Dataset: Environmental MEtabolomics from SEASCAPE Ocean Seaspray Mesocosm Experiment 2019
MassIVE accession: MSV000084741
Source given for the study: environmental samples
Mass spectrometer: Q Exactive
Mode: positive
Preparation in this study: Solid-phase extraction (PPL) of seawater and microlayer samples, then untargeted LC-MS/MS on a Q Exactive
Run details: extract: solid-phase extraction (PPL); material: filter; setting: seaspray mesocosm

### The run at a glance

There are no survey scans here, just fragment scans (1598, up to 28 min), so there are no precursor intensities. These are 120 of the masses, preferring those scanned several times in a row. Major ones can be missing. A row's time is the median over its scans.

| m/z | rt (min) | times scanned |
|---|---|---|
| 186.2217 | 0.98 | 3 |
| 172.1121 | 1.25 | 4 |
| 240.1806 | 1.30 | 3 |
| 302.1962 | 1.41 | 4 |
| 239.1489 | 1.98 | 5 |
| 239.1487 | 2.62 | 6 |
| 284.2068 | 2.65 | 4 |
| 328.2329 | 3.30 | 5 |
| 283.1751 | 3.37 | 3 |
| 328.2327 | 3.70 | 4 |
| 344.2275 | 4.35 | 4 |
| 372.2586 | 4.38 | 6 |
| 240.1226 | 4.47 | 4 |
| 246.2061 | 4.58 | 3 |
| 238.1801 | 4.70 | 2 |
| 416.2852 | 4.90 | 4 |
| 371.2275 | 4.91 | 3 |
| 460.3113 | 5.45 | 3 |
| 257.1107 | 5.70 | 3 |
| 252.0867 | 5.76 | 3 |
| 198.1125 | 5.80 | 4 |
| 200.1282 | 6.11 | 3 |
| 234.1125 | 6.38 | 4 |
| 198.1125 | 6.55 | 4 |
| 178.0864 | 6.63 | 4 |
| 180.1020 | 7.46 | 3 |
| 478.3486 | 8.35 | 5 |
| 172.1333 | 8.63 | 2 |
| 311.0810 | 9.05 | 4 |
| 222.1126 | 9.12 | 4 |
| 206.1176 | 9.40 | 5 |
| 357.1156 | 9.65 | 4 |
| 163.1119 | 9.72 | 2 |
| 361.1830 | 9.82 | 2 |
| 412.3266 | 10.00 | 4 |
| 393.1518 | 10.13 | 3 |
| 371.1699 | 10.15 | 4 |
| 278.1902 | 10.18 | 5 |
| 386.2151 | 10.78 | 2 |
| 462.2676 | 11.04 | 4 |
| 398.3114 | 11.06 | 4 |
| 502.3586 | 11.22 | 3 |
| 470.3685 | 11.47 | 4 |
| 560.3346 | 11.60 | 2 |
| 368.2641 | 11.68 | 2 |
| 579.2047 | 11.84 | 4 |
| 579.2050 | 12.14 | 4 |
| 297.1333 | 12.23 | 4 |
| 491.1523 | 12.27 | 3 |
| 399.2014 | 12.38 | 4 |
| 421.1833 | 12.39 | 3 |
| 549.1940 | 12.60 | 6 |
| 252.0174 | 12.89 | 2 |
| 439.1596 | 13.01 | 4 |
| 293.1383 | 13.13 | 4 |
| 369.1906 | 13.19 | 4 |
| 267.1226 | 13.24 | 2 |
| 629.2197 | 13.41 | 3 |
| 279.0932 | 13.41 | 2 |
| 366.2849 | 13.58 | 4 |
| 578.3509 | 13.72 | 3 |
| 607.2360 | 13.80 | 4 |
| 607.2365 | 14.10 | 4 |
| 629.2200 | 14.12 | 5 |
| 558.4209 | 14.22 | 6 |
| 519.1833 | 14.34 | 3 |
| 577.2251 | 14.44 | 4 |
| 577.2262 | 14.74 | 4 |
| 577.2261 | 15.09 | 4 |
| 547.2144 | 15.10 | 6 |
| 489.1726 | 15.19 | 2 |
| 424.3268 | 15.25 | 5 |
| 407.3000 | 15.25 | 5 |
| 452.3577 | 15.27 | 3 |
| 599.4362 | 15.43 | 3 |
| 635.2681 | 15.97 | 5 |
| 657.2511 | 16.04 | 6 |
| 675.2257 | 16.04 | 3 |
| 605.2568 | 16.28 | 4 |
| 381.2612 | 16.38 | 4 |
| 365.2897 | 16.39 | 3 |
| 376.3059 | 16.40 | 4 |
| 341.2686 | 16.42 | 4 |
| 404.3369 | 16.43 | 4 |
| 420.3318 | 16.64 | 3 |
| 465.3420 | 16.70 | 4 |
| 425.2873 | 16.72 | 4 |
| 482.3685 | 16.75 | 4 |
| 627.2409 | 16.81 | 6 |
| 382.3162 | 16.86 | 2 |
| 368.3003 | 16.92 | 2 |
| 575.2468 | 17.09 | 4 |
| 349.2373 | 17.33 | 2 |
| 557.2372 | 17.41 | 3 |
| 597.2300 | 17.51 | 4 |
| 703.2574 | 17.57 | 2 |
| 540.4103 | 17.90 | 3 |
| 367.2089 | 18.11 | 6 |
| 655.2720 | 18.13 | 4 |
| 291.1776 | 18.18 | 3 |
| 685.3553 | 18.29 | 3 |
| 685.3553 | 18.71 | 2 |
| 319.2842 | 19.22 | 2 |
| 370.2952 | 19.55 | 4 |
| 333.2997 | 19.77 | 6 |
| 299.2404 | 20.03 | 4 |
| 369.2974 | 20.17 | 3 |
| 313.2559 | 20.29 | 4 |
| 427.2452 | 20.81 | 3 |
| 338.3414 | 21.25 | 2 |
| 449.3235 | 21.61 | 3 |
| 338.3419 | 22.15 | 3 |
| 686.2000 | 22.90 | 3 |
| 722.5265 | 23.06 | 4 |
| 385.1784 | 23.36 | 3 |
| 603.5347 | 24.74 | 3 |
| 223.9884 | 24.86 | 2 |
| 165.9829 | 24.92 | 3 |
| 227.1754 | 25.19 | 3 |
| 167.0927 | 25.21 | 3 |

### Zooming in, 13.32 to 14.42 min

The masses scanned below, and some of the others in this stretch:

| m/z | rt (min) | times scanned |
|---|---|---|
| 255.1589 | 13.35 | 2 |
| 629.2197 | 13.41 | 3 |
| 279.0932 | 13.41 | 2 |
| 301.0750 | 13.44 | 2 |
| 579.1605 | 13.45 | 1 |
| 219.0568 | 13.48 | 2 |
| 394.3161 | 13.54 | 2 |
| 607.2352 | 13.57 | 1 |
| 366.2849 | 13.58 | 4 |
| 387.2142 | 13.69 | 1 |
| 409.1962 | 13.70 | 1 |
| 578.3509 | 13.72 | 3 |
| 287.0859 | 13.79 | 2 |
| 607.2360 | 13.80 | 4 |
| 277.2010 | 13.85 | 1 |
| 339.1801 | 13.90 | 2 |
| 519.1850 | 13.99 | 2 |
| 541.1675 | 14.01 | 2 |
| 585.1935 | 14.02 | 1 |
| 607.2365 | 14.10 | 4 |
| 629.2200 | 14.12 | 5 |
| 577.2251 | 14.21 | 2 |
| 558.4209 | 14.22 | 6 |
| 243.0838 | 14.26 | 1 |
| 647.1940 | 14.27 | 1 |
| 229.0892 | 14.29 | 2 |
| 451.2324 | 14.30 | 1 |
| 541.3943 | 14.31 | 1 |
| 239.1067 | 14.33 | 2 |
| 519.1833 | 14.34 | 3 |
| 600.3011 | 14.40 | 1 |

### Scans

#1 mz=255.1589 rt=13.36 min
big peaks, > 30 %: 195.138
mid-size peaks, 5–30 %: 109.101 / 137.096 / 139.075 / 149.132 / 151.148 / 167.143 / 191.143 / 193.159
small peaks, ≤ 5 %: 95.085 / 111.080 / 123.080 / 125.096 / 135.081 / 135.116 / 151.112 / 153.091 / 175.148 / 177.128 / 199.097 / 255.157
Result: The ion is C14H23O4+.
Fragment ions:
255.157 C14H23O4+ precursor
195.138 C12H19O2+ (loss of C2H4O2)
193.159 C13H21O+ (loss of CH2O3)
191.143 C13H19O+ (loss of CH2O2 + H2O)
167.143 C11H19O+ (loss of C3H4O3)
151.148 C11H19+ (loss of C3H4O4)
149.132 C11H17+ (loss of C3H6O4)
139.075 C8H11O2+ (loss of C6H12O2)
137.096 C9H13O+ (loss of C5H10O3)
135.081 C9H11O+ (loss of C5H12O3)
125.096 C8H13O+ (loss of C6H10O3)
109.101 C8H13+ (loss of C6H10O4)

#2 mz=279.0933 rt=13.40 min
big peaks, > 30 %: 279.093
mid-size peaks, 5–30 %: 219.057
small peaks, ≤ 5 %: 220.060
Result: Tentative composition C18H16OP+. A better scan would help confirm this.

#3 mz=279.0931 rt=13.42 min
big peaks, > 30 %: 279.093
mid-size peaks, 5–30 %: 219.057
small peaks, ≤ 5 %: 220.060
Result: Tentative composition C18H16OP+. A better scan would help confirm this.

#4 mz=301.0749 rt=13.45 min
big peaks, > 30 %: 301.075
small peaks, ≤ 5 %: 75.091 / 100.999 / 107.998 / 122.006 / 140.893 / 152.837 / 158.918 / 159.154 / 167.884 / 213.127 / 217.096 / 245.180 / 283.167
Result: Tentative composition C18H15NaOP+. This ion alone may not settle the call.

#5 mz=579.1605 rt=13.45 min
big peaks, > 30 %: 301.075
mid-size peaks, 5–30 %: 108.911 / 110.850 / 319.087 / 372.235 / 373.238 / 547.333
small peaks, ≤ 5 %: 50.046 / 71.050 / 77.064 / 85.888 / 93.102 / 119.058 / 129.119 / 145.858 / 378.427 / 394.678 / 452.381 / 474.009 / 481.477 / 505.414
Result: Tentative composition C36H30NaO2P2+. This ion alone may not settle the call.

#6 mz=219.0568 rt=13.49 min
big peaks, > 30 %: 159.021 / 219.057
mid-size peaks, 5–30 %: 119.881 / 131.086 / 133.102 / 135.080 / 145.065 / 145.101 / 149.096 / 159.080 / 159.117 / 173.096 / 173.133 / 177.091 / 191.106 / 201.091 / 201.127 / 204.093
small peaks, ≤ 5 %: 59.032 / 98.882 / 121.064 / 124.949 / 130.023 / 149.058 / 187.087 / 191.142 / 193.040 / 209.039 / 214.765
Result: Tentative composition C12H12O2P+.

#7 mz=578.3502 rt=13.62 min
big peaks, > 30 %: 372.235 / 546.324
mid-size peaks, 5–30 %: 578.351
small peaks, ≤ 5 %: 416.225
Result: Tentative composition C26H53NNaO11+. This ion alone may not settle the call.
Fragment ions:
578.351 C26H53NNaO11+ precursor
546.324 C25H49NNaO10+ (loss of CH4O)
372.235 C17H35NNaO6+

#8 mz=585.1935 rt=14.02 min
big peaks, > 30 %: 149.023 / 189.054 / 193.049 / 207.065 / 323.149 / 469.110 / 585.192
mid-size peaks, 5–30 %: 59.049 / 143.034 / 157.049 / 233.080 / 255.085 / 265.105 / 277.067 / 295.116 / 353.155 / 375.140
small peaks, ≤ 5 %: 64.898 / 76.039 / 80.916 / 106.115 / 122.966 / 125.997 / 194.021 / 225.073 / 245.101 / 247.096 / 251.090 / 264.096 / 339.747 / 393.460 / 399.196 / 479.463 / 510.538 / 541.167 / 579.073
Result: Tentative composition C28H34NaO12+.
Fragment ions:
585.192 C28H34NaO12+ precursor
469.110 C22H22NaO10+ (loss of C6H12O2)
375.140 C18H24NaO7+
323.149 C17H23O6+
277.067 C12H14NaO6+
265.105 C12H18NaO5+
255.085 C12H15O6+
247.096 C14H15O4+
245.101 C11H17O6+
233.080 C13H13O4+
207.065 C11H11O4+
193.049 C10H9O4+
189.054 C11H9O3+
157.049 C7H9O4+
149.023 C8H5O3+
143.034 C6H7O4+
59.049 C3H7O+

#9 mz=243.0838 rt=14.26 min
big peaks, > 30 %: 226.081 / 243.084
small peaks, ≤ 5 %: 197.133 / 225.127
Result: C15H15OS+; most likely C15H14OS as [M+H]+. No structure assigned.
Ranked candidates for C15H14OS [M+H]+:
9,9-dimethylthioxanthene 10-oxide, CC1(C)c2ccccc2S(=O)c2ccccc21, p=0.10
2,7-dimethyl-9H-thioxanthene 10-oxide, Cc1ccc2c(c1)Cc1cc(C)ccc1S2=O, p=0.07
2-ethyl-8-methyldibenzothiophene 5-oxide, CCc1ccc2c(c1)-c1cc(C)ccc1S2=O, p=0.04
1,2-dimethyl-9H-thioxanthene 10-oxide, Cc1ccc2c(c1C)Cc1ccccc1S2=O, p=0.04
something else, p=0.75
Fragment ions:
243.084 C15H15OS+ precursor
226.081 C15H14S+•

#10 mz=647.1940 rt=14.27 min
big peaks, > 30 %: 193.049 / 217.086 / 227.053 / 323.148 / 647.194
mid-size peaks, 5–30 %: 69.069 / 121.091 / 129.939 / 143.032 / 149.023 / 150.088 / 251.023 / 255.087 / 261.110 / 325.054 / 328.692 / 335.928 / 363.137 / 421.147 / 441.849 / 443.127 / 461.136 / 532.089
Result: C29H36NaO15+; most likely C29H36O15 as [M+Na]+. No structure assigned.
Fragment ions:
647.194 C29H36NaO15+ precursor
421.147 C19H26NaO9+
363.137 C26H19O2+
325.054 C14H13O9+
323.148 C17H23O6+
261.110 C13H18NaO4+
227.053 C8H12NaO6+
217.086 C13H13O3+
193.049 C10H9O4+
149.023 C8H5O3+
69.069 C5H9+

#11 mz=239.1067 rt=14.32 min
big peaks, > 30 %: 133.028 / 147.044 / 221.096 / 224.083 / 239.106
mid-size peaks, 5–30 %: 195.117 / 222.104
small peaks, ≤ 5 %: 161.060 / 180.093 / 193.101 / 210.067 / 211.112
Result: The ion is C16H15O2+.
Fragment ions:
239.106 C16H15O2+ precursor
224.083 C15H12O2+•
222.104 C16H14O+•
221.096 C16H13O+ (loss of H2O)
195.117 C15H15+ (loss of CO2)
161.060 C10H9O2+ (loss of C6H6)
147.044 C9H7O2+ (loss of C7H8)
133.028 C8H5O2+ (loss of C8H10)

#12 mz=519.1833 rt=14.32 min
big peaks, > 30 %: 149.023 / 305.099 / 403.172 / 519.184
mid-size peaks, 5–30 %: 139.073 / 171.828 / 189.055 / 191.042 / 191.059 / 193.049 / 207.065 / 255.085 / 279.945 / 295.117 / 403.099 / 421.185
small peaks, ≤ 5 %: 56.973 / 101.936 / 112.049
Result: C24H32NaO11+; most likely C24H32O11 as [M+Na]+. No structure assigned.
Fragment ions:
519.184 C24H32NaO11+ precursor
421.185 C22H29O8+ (loss of C2H3NaO3)
403.172 C20H28NaO7+ (loss of C4H4O4)
403.099 C18H20NaO9+ (loss of C6H12O2)
305.099 C14H18NaO6+
295.117 C15H19O6+
207.065 C11H11O4+
193.049 C10H9O4+
189.055 C11H9O3+
149.023 C8H5O3+
139.073 C6H12NaO2+

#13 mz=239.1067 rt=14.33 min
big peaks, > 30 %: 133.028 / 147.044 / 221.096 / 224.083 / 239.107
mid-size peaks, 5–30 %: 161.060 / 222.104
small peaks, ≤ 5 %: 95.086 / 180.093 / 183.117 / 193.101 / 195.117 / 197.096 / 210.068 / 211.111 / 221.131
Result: The ion is C16H15O2+.
Fragment ions:
239.107 C16H15O2+ precursor
224.083 C15H12O2+•
222.104 C16H14O+•
221.096 C16H13O+ (loss of H2O)
195.117 C15H15+ (loss of CO2)
161.060 C10H9O2+ (loss of C6H6)
147.044 C9H7O2+ (loss of C7H8)
133.028 C8H5O2+ (loss of C8H10)

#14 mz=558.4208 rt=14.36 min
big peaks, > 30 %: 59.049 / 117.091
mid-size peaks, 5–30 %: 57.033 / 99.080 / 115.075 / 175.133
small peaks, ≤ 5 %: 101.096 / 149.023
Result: C27H56O10, seen as [M+NH4]+; assigned to PPG (9), CC(O)COC(C)COC(C)COC(C)COC(C)COC(C)COC(C)COC(C)COC(C)CO.
Ranked candidates for C27H56O10 [M+NH4]+:
PPG (9), CC(O)COC(C)COC(C)COC(C)COC(C)COC(C)COC(C)COC(C)COC(C)CO, p=0.96
something else, p=0.04
Fragment ions:
175.133 C9H19O3+
117.091 C6H13O2+
115.075 C6H11O2+
101.096 C6H13O+
99.080 C6H11O+
59.049 C3H7O+
57.033 C3H5O+

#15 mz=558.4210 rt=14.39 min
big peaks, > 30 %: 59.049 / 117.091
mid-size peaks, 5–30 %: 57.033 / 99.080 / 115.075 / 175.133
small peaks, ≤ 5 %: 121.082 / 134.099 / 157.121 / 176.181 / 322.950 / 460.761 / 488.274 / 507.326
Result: C27H56O10, seen as [M+NH4]+; assigned to PPG (9), CC(O)COC(C)COC(C)COC(C)COC(C)COC(C)COC(C)COC(C)COC(C)CO. Likely class: Organooxygen compounds.
Ranked candidates for C27H56O10 [M+NH4]+:
PPG (9), CC(O)COC(C)COC(C)COC(C)COC(C)COC(C)COC(C)COC(C)COC(C)CO, p=0.96
something else, p=0.04
Fragment ions:
175.133 C9H19O3+
117.091 C6H13O2+
115.075 C6H11O2+
99.080 C6H11O+
59.049 C3H7O+
57.033 C3H5O+

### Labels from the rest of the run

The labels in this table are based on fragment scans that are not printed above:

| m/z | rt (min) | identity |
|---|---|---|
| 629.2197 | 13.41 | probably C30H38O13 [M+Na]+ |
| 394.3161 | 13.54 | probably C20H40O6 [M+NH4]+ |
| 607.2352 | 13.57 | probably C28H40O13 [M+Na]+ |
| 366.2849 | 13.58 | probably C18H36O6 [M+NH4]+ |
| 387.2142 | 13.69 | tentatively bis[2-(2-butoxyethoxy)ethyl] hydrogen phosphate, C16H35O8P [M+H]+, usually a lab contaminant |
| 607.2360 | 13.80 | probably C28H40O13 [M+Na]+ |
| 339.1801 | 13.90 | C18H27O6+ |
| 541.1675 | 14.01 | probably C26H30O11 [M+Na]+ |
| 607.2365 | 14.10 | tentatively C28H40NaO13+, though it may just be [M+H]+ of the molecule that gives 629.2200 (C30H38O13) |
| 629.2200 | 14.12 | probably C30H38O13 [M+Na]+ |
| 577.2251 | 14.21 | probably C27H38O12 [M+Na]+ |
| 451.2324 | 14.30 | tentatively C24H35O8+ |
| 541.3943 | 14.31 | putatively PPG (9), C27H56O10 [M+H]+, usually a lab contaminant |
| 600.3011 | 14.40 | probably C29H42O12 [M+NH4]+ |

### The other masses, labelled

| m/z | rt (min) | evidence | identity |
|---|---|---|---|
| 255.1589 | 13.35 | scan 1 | C14H23O4+ |
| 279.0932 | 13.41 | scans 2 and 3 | tentatively C18H16OP+ |
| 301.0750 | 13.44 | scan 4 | tentatively C18H15NaOP+ |
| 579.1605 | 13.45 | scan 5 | tentatively C36H30NaO2P2+ |
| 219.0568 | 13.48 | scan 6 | tentatively C12H12O2P+ |
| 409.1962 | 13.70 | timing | probably [M+Na]+ of the molecule that gives 387.2142 (C16H35O8P), usually a lab contaminant |
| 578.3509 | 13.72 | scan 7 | tentatively C26H53NNaO11+ |
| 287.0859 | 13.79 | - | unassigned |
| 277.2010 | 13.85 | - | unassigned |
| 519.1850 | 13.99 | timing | probably [M+H]+ of the molecule that gives 541.1675 (C26H30O11) |
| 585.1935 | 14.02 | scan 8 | tentatively C28H34NaO12+ |
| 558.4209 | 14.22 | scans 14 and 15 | PPG (9), C27H56O10 [M+NH4]+, usually a lab contaminant |
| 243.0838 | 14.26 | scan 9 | probably C15H14OS [M+H]+ |
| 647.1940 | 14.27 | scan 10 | probably C29H36O15 [M+Na]+ |
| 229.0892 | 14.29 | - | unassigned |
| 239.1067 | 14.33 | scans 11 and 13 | C16H15O2+ |
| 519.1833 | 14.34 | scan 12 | probably C24H32O11 [M+Na]+ |

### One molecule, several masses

- At 13.69 min, 2 masses probably come from one molecule, tentatively bis[2-(2-butoxyethoxy)ethyl] hydrogen phosphate (C16H35O8P), usually a lab contaminant: 387.2142 [M+H]+ and 409.1962 [M+Na]+.
- At 14.01 min, 2 masses probably come from one molecule, C26H30O11: 541.1675 [M+Na]+ and 519.1850 [M+H]+.